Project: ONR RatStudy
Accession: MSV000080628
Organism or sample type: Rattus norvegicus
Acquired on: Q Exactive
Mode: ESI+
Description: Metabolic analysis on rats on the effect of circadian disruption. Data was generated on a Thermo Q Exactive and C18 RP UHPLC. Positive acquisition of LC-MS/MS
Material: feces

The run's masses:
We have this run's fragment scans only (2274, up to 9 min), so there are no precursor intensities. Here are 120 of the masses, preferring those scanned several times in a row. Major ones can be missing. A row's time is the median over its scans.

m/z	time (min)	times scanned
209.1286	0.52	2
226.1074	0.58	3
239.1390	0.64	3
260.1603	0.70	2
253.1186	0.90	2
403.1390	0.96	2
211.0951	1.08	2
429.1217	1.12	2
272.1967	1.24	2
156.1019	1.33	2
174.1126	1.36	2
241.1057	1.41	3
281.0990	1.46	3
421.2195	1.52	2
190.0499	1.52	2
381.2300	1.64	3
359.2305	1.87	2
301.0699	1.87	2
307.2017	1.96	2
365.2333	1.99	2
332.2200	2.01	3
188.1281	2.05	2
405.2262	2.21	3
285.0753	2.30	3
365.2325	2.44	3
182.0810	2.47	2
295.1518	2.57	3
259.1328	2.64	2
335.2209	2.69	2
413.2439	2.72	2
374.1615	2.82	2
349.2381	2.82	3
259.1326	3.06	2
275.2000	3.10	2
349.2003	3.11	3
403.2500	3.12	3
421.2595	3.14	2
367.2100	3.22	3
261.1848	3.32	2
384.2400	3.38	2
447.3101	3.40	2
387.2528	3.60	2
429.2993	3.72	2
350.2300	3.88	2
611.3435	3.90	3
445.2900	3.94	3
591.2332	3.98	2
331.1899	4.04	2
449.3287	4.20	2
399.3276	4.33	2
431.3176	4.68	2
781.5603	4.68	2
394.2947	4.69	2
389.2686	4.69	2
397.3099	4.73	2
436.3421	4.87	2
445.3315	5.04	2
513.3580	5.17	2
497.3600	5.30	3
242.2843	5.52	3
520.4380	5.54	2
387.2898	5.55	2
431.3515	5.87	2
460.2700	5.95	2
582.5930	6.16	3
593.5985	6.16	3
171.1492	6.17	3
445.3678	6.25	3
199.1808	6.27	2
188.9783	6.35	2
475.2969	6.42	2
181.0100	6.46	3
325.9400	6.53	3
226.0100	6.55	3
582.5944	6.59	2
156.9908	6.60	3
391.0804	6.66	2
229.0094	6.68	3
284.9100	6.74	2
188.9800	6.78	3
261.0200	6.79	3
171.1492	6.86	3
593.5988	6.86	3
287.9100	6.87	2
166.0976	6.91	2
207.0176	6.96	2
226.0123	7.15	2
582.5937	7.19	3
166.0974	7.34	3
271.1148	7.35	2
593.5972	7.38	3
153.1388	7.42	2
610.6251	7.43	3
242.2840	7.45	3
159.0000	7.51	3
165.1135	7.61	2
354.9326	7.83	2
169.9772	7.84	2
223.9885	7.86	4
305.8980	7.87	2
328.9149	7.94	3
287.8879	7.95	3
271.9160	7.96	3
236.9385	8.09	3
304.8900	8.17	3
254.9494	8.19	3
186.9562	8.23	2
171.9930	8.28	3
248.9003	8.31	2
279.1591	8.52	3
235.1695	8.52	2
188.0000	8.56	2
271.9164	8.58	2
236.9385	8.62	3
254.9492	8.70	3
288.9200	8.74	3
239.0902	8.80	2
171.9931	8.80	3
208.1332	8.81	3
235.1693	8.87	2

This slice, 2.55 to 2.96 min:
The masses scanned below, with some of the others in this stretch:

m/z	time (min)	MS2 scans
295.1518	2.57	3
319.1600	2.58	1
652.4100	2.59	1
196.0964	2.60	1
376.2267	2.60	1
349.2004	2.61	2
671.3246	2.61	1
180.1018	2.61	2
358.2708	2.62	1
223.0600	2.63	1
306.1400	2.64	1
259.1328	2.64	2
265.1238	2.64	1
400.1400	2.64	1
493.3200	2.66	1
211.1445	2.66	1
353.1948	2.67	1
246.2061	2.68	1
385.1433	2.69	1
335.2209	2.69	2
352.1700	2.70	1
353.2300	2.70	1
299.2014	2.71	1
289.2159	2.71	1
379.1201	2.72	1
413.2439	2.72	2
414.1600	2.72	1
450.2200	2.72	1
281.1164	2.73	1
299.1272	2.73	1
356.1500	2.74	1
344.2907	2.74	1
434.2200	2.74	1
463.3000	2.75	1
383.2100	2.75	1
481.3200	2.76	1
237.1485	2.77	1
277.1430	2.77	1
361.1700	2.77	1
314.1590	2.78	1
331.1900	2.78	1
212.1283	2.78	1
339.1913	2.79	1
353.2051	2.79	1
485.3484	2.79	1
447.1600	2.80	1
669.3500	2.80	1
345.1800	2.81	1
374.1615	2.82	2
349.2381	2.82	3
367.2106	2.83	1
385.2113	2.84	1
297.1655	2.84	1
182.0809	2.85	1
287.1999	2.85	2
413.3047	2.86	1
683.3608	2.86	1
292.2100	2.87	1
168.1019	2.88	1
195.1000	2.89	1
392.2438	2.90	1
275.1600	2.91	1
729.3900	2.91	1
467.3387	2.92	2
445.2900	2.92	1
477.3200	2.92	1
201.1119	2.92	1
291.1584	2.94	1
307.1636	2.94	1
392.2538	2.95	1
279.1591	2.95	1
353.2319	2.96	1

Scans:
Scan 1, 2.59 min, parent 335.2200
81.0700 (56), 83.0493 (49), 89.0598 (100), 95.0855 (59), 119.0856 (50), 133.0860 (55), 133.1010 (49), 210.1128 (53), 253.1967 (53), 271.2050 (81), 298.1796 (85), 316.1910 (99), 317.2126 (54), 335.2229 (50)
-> C20H31O4+; most likely C20H30O4 as [M+H]+. No structure assigned.
Chance of each structure for C20H30O4 [M+H]+: CC(C)C1(O)C=C2C(=O)CC3C(C)(C(=O)O)CCCC3(C)C2CC1 0.07 | C=C1C2CCC3(CCC4C(C)(C(=O)O)CCCC4(C)C3(O)C2)C1O 0.05 | CC1(C(=O)O)CCCC2(C)C3CCC4(O)CC3(C=C4CO)CCC12 0.05 | CC(C)C1=CC23CCC4C(C)(C(=O)O)CCCC4(C)C2CC1OO3 0.04 | other 0.79
Peaks: m/z 335.2229 C20H31O4+ precursor | m/z 317.2126 C20H29O3+ | m/z 271.2050 C19H27O+ | m/z 253.1967 C19H25+ | m/z 119.0856 C9H11+ | m/z 95.0855 C7H11+ | m/z 83.0493 C5H7O+ | m/z 81.0700 C6H9+

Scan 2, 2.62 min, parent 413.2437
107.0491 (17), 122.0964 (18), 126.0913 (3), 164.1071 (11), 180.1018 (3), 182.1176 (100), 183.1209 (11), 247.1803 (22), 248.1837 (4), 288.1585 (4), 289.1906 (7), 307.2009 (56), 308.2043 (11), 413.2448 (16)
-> Best ion formula, uncertain: C24H33N2O4+.
Peaks: m/z 413.2448 C24H33N2O4+ precursor | m/z 307.2009 C17H27N2O3+ | m/z 289.1906 C17H25N2O2+ | m/z 247.1803 C15H23N2O+ | m/z 182.1176 C10H16NO2+ | m/z 164.1071 C10H14NO+ | m/z 122.0964 C8H12N+ | m/z 107.0491 C7H7O+

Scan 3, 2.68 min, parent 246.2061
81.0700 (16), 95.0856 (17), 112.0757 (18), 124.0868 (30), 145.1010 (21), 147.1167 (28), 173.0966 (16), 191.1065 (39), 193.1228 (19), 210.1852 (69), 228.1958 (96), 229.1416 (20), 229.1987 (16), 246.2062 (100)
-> C13H28NO3+; most likely C13H27NO3 as [M+H]+. No structure assigned.
Peaks: m/z 246.2062 C13H28NO3+ precursor | m/z 228.1958 C13H26NO2+ | m/z 210.1852 C13H24NO+ | m/z 147.1167 C11H15+ | m/z 112.0757 C6H10NO+ | m/z 95.0856 C7H11+ | m/z 81.0700 C6H9+

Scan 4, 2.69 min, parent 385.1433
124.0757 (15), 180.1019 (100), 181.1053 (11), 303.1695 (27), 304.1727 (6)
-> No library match. Formula candidates: C17H25N2O6S+, score 0.13.

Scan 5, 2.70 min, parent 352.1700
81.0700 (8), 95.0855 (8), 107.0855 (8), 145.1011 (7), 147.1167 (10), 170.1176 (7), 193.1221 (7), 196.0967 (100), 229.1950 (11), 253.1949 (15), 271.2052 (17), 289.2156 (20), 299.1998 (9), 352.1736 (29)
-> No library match. Formula: undetermined. Fragments with one fitting formula: 147.1167 C11H15+, 145.1011 C11H13+, 107.0855 C8H11+, 95.0855 C7H11+, 81.0700 C6H9+.

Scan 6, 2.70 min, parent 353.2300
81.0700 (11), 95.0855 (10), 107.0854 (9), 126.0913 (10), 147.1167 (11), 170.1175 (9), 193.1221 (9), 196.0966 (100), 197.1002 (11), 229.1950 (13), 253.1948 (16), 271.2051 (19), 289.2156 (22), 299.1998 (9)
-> C20H33O5+; most likely C20H32O5 as [M+H]+. No structure assigned. Some main peaks are unassigned, so the spectrum may be mixed.

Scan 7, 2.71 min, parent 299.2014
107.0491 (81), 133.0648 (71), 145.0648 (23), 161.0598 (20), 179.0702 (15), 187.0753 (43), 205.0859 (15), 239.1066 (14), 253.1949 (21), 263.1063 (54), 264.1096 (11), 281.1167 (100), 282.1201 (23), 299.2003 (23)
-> Best ion formula, uncertain: C20H27O2+.
Peaks: m/z 299.2003 C20H27O2+ precursor | m/z 253.1949 C19H25+ | m/z 187.0753 C12H11O2+ | m/z 161.0598 C10H9O2+ | m/z 145.0648 C10H9O+ | m/z 133.0648 C9H9O+ | m/z 107.0491 C7H7O+

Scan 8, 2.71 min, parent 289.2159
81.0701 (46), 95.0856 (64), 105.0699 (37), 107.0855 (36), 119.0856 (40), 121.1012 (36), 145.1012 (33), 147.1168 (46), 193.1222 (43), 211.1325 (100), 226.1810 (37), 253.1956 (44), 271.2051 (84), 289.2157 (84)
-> The ion is C19H29O2+.
Peaks: m/z 289.2157 C19H29O2+ precursor | m/z 271.2051 C19H27O+ | m/z 253.1956 C19H25+ | m/z 193.1222 C12H17O2+ | m/z 147.1168 C11H15+ | m/z 145.1012 C11H13+ | m/z 119.0856 C9H11+ | m/z 107.0855 C8H11+ | m/z 105.0699 C8H9+ | m/z 95.0856 C7H11+ | m/z 81.0701 C6H9+

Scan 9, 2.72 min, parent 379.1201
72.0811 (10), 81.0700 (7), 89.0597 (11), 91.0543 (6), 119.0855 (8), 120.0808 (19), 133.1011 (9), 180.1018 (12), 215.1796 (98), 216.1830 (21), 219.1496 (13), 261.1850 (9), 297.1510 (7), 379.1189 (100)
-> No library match. Formula: undetermined. Fragments with one fitting formula: 120.0808 C8H10N+, 119.0855 C9H11+, 91.0543 C7H7+, 89.0597 C4H9O2+, 81.0700 C6H9+, 72.0811 C4H10N+. Often a marker: 120.0808 (phenylalanine immonium); isomers are possible.

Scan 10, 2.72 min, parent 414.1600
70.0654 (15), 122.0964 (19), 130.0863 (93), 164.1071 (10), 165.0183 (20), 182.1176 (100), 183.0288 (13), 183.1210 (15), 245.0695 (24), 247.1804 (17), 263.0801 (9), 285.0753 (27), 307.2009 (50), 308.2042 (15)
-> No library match. Formula: undetermined. Fragments with one fitting formula: 122.0964 C8H12N+, 70.0654 C4H8N+. Often a marker: 70.0654 (proline immonium); isomers are possible.

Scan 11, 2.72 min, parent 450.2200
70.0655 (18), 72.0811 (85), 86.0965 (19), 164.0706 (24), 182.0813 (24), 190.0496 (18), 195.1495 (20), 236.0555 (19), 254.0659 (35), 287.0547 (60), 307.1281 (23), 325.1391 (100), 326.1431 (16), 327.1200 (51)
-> C22H32N3O7+; most likely C22H31N3O7 as [M+H]+. No structure assigned.
Peaks: m/z 327.1200 C14H19N2O7+ | m/z 325.1391 C15H21N2O6+ | m/z 307.1281 C15H19N2O5+ | m/z 254.0659 C11H12NO6+ | m/z 236.0555 C11H10NO5+ | m/z 195.1495 C11H19N2O+ | m/z 190.0496 C10H8NO3+ | m/z 182.0813 C9H12NO3+ | m/z 164.0706 C9H10NO2+ | m/z 86.0965 C5H12N+ | m/z 72.0811 C4H10N+ | m/z 70.0655 C4H8N+

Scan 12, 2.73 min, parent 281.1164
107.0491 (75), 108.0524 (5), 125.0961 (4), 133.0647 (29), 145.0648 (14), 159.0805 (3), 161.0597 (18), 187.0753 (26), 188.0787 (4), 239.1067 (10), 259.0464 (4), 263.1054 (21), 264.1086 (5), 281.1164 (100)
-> The ion is C18H17O3+.
Chance of each structure: Enterolactone, O=C1OCC(Cc2cccc(O)c2)C1Cc1cccc(O)c1 as [M+H-H2O]+ 0.24 | O=CC(=Cc1ccc(O)cc1)CC=Cc1ccc(O)cc1 as [M+H]+ 0.09 | other 0.67
Peaks: m/z 281.1164 C18H17O3+ precursor | m/z 263.1054 C18H15O2+ | m/z 239.1067 C16H15O2+ | m/z 187.0753 C12H11O2+ | m/z 161.0597 C10H9O2+ | m/z 159.0805 C11H11O+ | m/z 145.0648 C10H9O+ | m/z 133.0647 C9H9O+ | m/z 107.0491 C7H7O+

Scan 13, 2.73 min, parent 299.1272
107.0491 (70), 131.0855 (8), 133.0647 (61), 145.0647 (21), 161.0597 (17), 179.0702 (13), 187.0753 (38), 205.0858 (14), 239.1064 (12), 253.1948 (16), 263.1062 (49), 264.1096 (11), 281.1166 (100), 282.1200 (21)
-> C18H18O4, [M+H]+: Enterolactone or an isomer (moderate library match). O=C1OCC(Cc2cccc(O)c2)C1Cc1cccc(O)c1. Class: Lignans, neolignans and related compounds / Furanoid lignans.
Peaks: m/z 281.1166 C18H17O3+ | m/z 263.1062 C18H15O2+ | m/z 239.1064 C16H15O2+ | m/z 205.0858 C12H13O3+ | m/z 187.0753 C12H11O2+ | m/z 179.0702 C10H11O3+ | m/z 161.0597 C10H9O2+ | m/z 145.0647 C10H9O+ | m/z 133.0647 C9H9O+ | m/z 107.0491 C7H7O+

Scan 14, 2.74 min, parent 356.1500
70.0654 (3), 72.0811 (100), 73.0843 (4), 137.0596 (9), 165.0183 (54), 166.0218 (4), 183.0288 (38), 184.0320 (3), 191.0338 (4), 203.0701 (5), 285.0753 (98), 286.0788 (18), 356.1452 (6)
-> C20H22NO5+; most likely C20H21NO5 as [M+H]+. No structure assigned.
Peaks: m/z 356.1452 C20H22NO5+ precursor | m/z 285.0753 C16H13O5+ | m/z 203.0701 C12H11O3+ | m/z 191.0338 C10H7O4+ | m/z 183.0288 C8H7O5+ | m/z 165.0183 C8H5O4+ | m/z 137.0596 C8H9O2+ | m/z 72.0811 C4H10N+

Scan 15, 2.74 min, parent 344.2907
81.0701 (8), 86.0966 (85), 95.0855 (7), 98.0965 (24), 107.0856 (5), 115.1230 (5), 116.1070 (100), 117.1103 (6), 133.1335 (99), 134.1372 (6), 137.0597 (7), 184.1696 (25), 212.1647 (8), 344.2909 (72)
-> C18H38N3O3+; most likely C18H37N3O3 as [M+H]+. No structure assigned. Likely class: Carboxylic acids and derivatives.
Peaks: m/z 344.2909 C18H38N3O3+ precursor | m/z 212.1647 C12H22NO2+ | m/z 184.1696 C11H22NO+ | m/z 137.0597 C8H9O2+ | m/z 133.1335 C6H17N2O+ | m/z 116.1070 C6H14NO+ | m/z 115.1230 C6H15N2+ | m/z 107.0856 C8H11+ | m/z 98.0965 C6H12N+ | m/z 95.0855 C7H11+ | m/z 86.0966 C5H12N+ | m/z 81.0701 C6H9+

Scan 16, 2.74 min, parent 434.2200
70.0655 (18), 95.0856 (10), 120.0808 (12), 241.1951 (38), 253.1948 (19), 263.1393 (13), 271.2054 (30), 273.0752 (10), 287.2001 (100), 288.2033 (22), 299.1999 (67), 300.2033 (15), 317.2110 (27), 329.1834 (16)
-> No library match. Formula: undetermined. Fragments with one fitting formula: 120.0808 C8H10N+, 95.0856 C7H11+, 70.0655 C4H8N+. Often a marker: 70.0655 (proline immonium); isomers are possible.

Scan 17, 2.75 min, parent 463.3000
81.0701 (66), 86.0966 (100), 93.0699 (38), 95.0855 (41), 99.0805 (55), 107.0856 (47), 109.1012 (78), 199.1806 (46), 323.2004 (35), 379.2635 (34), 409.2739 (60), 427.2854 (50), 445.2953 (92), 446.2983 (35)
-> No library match. Formula: undetermined. Fragments with one fitting formula: 109.1012 C8H13+, 107.0856 C8H11+, 95.0855 C7H11+, 93.0699 C7H9+, 86.0966 C5H12N+, 81.0701 C6H9+. Often a marker: 86.0966 (leucine or isoleucine immonium); isomers are possible.

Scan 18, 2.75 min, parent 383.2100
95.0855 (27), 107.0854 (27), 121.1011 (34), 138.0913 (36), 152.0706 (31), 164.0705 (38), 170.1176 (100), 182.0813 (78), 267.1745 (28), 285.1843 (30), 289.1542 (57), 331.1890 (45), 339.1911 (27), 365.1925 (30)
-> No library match. Formula: undetermined. Fragments with one fitting formula: 107.0854 C8H11+, 95.0855 C7H11+.

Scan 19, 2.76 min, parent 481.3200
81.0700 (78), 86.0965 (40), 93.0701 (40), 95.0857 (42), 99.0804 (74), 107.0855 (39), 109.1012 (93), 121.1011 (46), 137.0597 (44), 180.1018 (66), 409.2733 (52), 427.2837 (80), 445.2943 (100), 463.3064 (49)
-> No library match. Formula: undetermined. Fragments with one fitting formula: 109.1012 C8H13+, 107.0855 C8H11+, 95.0857 C7H11+, 93.0701 C7H9+, 86.0965 C5H12N+, 81.0700 C6H9+. Often a marker: 86.0965 (leucine or isoleucine immonium); isomers are possible.

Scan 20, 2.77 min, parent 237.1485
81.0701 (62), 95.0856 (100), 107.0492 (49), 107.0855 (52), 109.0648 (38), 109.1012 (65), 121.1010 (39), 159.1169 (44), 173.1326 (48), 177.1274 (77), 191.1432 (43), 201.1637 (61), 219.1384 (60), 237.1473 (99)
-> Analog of Rupestonic acid (C=C(C(=O)O)C1CCC(C)C2CC(=O)C(C)=C2C1); mass difference -12.0000, -C. So [M+H]+ of C14H20O3. The scaffold is a hypothesis.
Peaks: m/z 237.1473 C14H21O3+ precursor | m/z 219.1384 C14H19O2+ | m/z 191.1432 C13H19O+ | m/z 177.1274 C12H17O+ | m/z 173.1326 C13H17+ | m/z 159.1169 C12H15+ | m/z 109.0648 C7H9O+ | m/z 107.0855 C8H11+ | m/z 95.0856 C7H11+ | m/z 81.0701 C6H9+

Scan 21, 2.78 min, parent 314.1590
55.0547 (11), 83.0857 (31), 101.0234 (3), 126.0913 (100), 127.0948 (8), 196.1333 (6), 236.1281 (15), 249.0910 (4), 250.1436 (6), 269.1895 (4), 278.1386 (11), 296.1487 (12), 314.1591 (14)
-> The ion is C15H24NO6+. This scan alone may not settle the call.
Peaks: m/z 314.1591 C15H24NO6+ precursor | m/z 296.1487 C15H22NO5+ | m/z 278.1386 C15H20NO4+ | m/z 250.1436 C14H20NO3+ | m/z 236.1281 C13H18NO3+ | m/z 196.1333 C11H18NO2+ | m/z 126.0913 C7H12NO+ | m/z 83.0857 C6H11+ | m/z 55.0547 C4H7+

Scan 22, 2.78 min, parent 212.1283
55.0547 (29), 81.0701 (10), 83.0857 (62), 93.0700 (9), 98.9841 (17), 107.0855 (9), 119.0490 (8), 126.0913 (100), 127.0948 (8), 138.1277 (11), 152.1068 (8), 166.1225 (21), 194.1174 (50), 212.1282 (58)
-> The ion is C11H18NO3+.
Peaks: m/z 212.1282 C11H18NO3+ precursor | m/z 194.1174 C11H16NO2+ | m/z 166.1225 C10H16NO+ | m/z 152.1068 C9H14NO+ | m/z 138.1277 C9H16N+ | m/z 126.0913 C7H12NO+ | m/z 119.0490 C8H7O+ | m/z 107.0855 C8H11+ | m/z 93.0700 C7H9+ | m/z 83.0857 C6H11+ | m/z 81.0701 C6H9+ | m/z 55.0547 C4H7+

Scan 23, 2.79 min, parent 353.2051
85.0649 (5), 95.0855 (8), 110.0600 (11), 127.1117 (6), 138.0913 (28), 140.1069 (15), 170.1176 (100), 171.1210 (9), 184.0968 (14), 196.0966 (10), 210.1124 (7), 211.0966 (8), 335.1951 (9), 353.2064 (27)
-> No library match. Formula candidates: C18H29N2O5+, score 0.65. Top candidate: [M+H]+ of C18H28N2O5. Under C18H29N2O5+: assigned ions: 335.1951 C18H27N2O4+, 211.0966 C11H15O4+, 210.1124 C11H16NO3+, 196.0966 C10H14NO3+, 184.0968 C9H14NO3+, 170.1176 C9H16NO2+, 140.1069 C8H14NO+, 138.0913 C8H12NO+, 127.1117 C8H15O+, 110.0600 C6H8NO+, 95.0855 C7H11+, 85.0649 C5H9O+.

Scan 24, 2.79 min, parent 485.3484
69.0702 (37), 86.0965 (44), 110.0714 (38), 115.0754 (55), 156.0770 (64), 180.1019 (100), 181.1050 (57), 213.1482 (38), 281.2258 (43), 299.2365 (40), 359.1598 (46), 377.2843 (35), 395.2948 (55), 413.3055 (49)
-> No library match. Formula: undetermined. Fragments with one fitting formula: 86.0965 C5H12N+, 69.0702 C5H9+. Often a marker: 86.0965 (leucine or isoleucine immonium); isomers are possible.

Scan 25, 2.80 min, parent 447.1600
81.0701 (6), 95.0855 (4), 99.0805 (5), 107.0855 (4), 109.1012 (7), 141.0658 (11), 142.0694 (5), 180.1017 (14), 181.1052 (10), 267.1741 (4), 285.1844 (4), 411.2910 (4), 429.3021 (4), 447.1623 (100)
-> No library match. Formula: undetermined. Fragments with one fitting formula: 141.0658 C6H9N2O2+, 109.1012 C8H13+, 107.0855 C8H11+, 95.0855 C7H11+, 81.0701 C6H9+.

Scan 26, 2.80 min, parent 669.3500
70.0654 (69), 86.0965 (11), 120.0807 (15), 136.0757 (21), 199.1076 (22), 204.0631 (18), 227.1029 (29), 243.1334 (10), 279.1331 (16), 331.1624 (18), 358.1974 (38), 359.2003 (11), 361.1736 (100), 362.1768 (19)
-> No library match. Formula: undetermined. Fragments with one fitting formula: 120.0807 C8H10N+, 86.0965 C5H12N+, 70.0654 C4H8N+. Often a marker: 70.0654 (proline immonium); isomers are possible.

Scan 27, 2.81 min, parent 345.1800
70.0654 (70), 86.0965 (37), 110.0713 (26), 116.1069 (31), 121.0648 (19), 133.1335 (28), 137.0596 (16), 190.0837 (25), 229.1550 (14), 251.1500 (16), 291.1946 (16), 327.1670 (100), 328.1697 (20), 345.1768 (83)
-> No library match. Formula: undetermined. Fragments with one fitting formula: 133.1335 C6H17N2O+, 86.0965 C5H12N+, 70.0654 C4H8N+. Often a marker: 86.0965 (leucine or isoleucine immonium), 70.0654 (proline immonium); isomers are possible.

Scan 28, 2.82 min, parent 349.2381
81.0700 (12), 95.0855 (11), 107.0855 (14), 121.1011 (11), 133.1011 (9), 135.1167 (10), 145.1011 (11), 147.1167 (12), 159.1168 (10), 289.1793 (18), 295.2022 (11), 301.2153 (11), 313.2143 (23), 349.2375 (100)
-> The ion is C21H33O4+.
Chance of each structure for C21H32O4 [M+H]+: Alfadolone, CC12CC(=O)C3C(CCC4CC(O)CCC43C)C1CCC2C(=O)CO 0.49 | CC(=O)C1(O)CCC2C3CCC4CC(O)CCC4(C)C3C(=O)CC21C 0.10 | CC(=O)C1CCC2C3CCC4CC(O)C(O)CC4(C)C3C(=O)CC12C 0.08 | CC(=O)C1(O)CCC2C3CC(=O)C4CC(O)CCC4(C)C3CCC21C 0.05 | CC1(O)OC2OC3CC24C(CCC14)C1CCC2CC(O)CCC2(C)C31 0.04 | other 0.24
Peaks: m/z 349.2375 C21H33O4+ precursor | m/z 313.2143 C21H29O2+ | m/z 301.2153 C20H29O2+ | m/z 289.1793 C18H25O3+ | m/z 159.1168 C12H15+ | m/z 147.1167 C11H15+ | m/z 145.1011 C11H13+ | m/z 135.1167 C10H15+ | m/z 107.0855 C8H11+ | m/z 95.0855 C7H11+ | m/z 81.0700 C6H9+

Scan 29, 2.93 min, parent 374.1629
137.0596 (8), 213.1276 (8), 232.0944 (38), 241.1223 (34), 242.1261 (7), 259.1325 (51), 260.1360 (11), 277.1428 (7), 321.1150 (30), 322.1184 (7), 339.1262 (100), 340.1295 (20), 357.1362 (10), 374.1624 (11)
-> C17H28NO6S+; most likely C17H24O6S as [M+NH4]+. No structure assigned.
Peaks: m/z 374.1624 C17H28NO6S+ precursor | m/z 357.1362 C17H25O6S+ | m/z 339.1262 C17H23O5S+ | m/z 321.1150 C17H21O4S+ | m/z 277.1428 C16H21O4+ | m/z 259.1325 C16H19O3+ | m/z 241.1223 C16H17O2+ | m/z 213.1276 C15H17O+ | m/z 137.0596 C8H9O2+

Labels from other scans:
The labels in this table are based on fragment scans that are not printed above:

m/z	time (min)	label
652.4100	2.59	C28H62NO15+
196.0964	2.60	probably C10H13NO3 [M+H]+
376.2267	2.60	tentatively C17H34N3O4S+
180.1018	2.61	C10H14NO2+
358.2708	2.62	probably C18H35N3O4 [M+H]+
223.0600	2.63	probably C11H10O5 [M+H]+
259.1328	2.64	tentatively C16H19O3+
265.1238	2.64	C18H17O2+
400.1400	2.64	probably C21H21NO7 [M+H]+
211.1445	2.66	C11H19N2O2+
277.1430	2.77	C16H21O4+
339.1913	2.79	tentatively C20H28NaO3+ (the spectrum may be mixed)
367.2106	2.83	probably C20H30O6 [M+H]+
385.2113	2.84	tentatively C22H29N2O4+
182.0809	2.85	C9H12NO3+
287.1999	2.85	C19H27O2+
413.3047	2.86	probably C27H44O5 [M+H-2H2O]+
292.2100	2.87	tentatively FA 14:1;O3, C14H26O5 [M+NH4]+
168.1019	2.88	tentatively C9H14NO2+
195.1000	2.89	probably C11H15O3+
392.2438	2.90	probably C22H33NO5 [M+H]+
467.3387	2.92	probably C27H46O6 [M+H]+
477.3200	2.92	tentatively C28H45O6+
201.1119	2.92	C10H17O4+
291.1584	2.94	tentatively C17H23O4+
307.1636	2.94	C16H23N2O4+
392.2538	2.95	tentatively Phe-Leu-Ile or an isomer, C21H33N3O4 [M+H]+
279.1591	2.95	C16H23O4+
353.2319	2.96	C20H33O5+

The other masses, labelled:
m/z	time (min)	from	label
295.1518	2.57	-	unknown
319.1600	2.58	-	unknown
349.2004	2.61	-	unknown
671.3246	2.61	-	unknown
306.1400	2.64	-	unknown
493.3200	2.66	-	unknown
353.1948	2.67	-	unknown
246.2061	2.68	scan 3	probably C13H27NO3 [M+H]+
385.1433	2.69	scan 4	unknown
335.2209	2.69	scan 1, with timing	probably [M+H-H2O]+ of the molecule that gives 353.2300 (C20H32O5)
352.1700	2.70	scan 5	unknown
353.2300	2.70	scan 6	probably C20H32O5 [M+H]+ (the spectrum may be mixed)
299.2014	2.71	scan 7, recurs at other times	tentatively C20H27O2+ (perhaps background, or a peak's tail)
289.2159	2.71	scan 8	C19H29O2+
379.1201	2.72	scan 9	unknown
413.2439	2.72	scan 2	tentatively C24H33N2O4+
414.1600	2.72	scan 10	unknown
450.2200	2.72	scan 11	probably C22H31N3O7 [M+H]+
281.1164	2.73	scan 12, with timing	probably [M+H-H2O]+ of the molecule that gives 299.1272 (tentatively Enterolactone or an isomer)
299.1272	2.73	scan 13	tentatively Enterolactone or an isomer, C18H18O4 [M+H]+
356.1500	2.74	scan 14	probably C20H21NO5 [M+H]+
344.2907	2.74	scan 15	probably C18H37N3O3 [M+H]+
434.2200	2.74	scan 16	unknown
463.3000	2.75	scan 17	unknown
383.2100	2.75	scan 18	unknown
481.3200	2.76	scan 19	unknown
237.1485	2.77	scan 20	probably C14H20O3 [M+H]+
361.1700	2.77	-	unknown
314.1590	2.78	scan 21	probably C15H24NO6+
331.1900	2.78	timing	probably [M+H-2H2O]+ of the molecule that gives 367.2106 (C20H30O6)
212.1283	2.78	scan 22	C11H18NO3+
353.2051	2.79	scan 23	unknown
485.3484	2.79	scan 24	unknown
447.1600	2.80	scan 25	unknown
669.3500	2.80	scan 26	unknown
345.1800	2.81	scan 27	unknown
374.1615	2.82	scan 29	probably C17H24O6S [M+NH4]+
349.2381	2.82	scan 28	C21H33O4+
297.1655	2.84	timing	probably [M+Na]+ of the molecule that gives 292.2100 (tentatively FA 14:1;O3)
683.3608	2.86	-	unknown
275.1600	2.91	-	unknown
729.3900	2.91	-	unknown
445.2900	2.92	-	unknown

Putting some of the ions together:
- At 2.70 min, 2 masses probably come from one molecule, C20H32O5: 353.2300 [M+H]+ and 335.2209 [M+H-H2O]+.
- At 2.73 min, 2 masses probably come from one molecule, tentatively Enterolactone or an isomer (C18H18O4): 299.1272 [M+H]+ and 281.1164 [M+H-H2O]+.
- At 2.83 min, 2 masses probably come from one molecule, C20H30O6: 367.2106 [M+H]+ and 331.1900 [M+H-2H2O]+.
- At 2.87 min, 2 masses probably come from one molecule, tentatively FA 14:1;O3 (C14H26O5): 292.2100 [M+NH4]+ and 297.1655 [M+Na]+.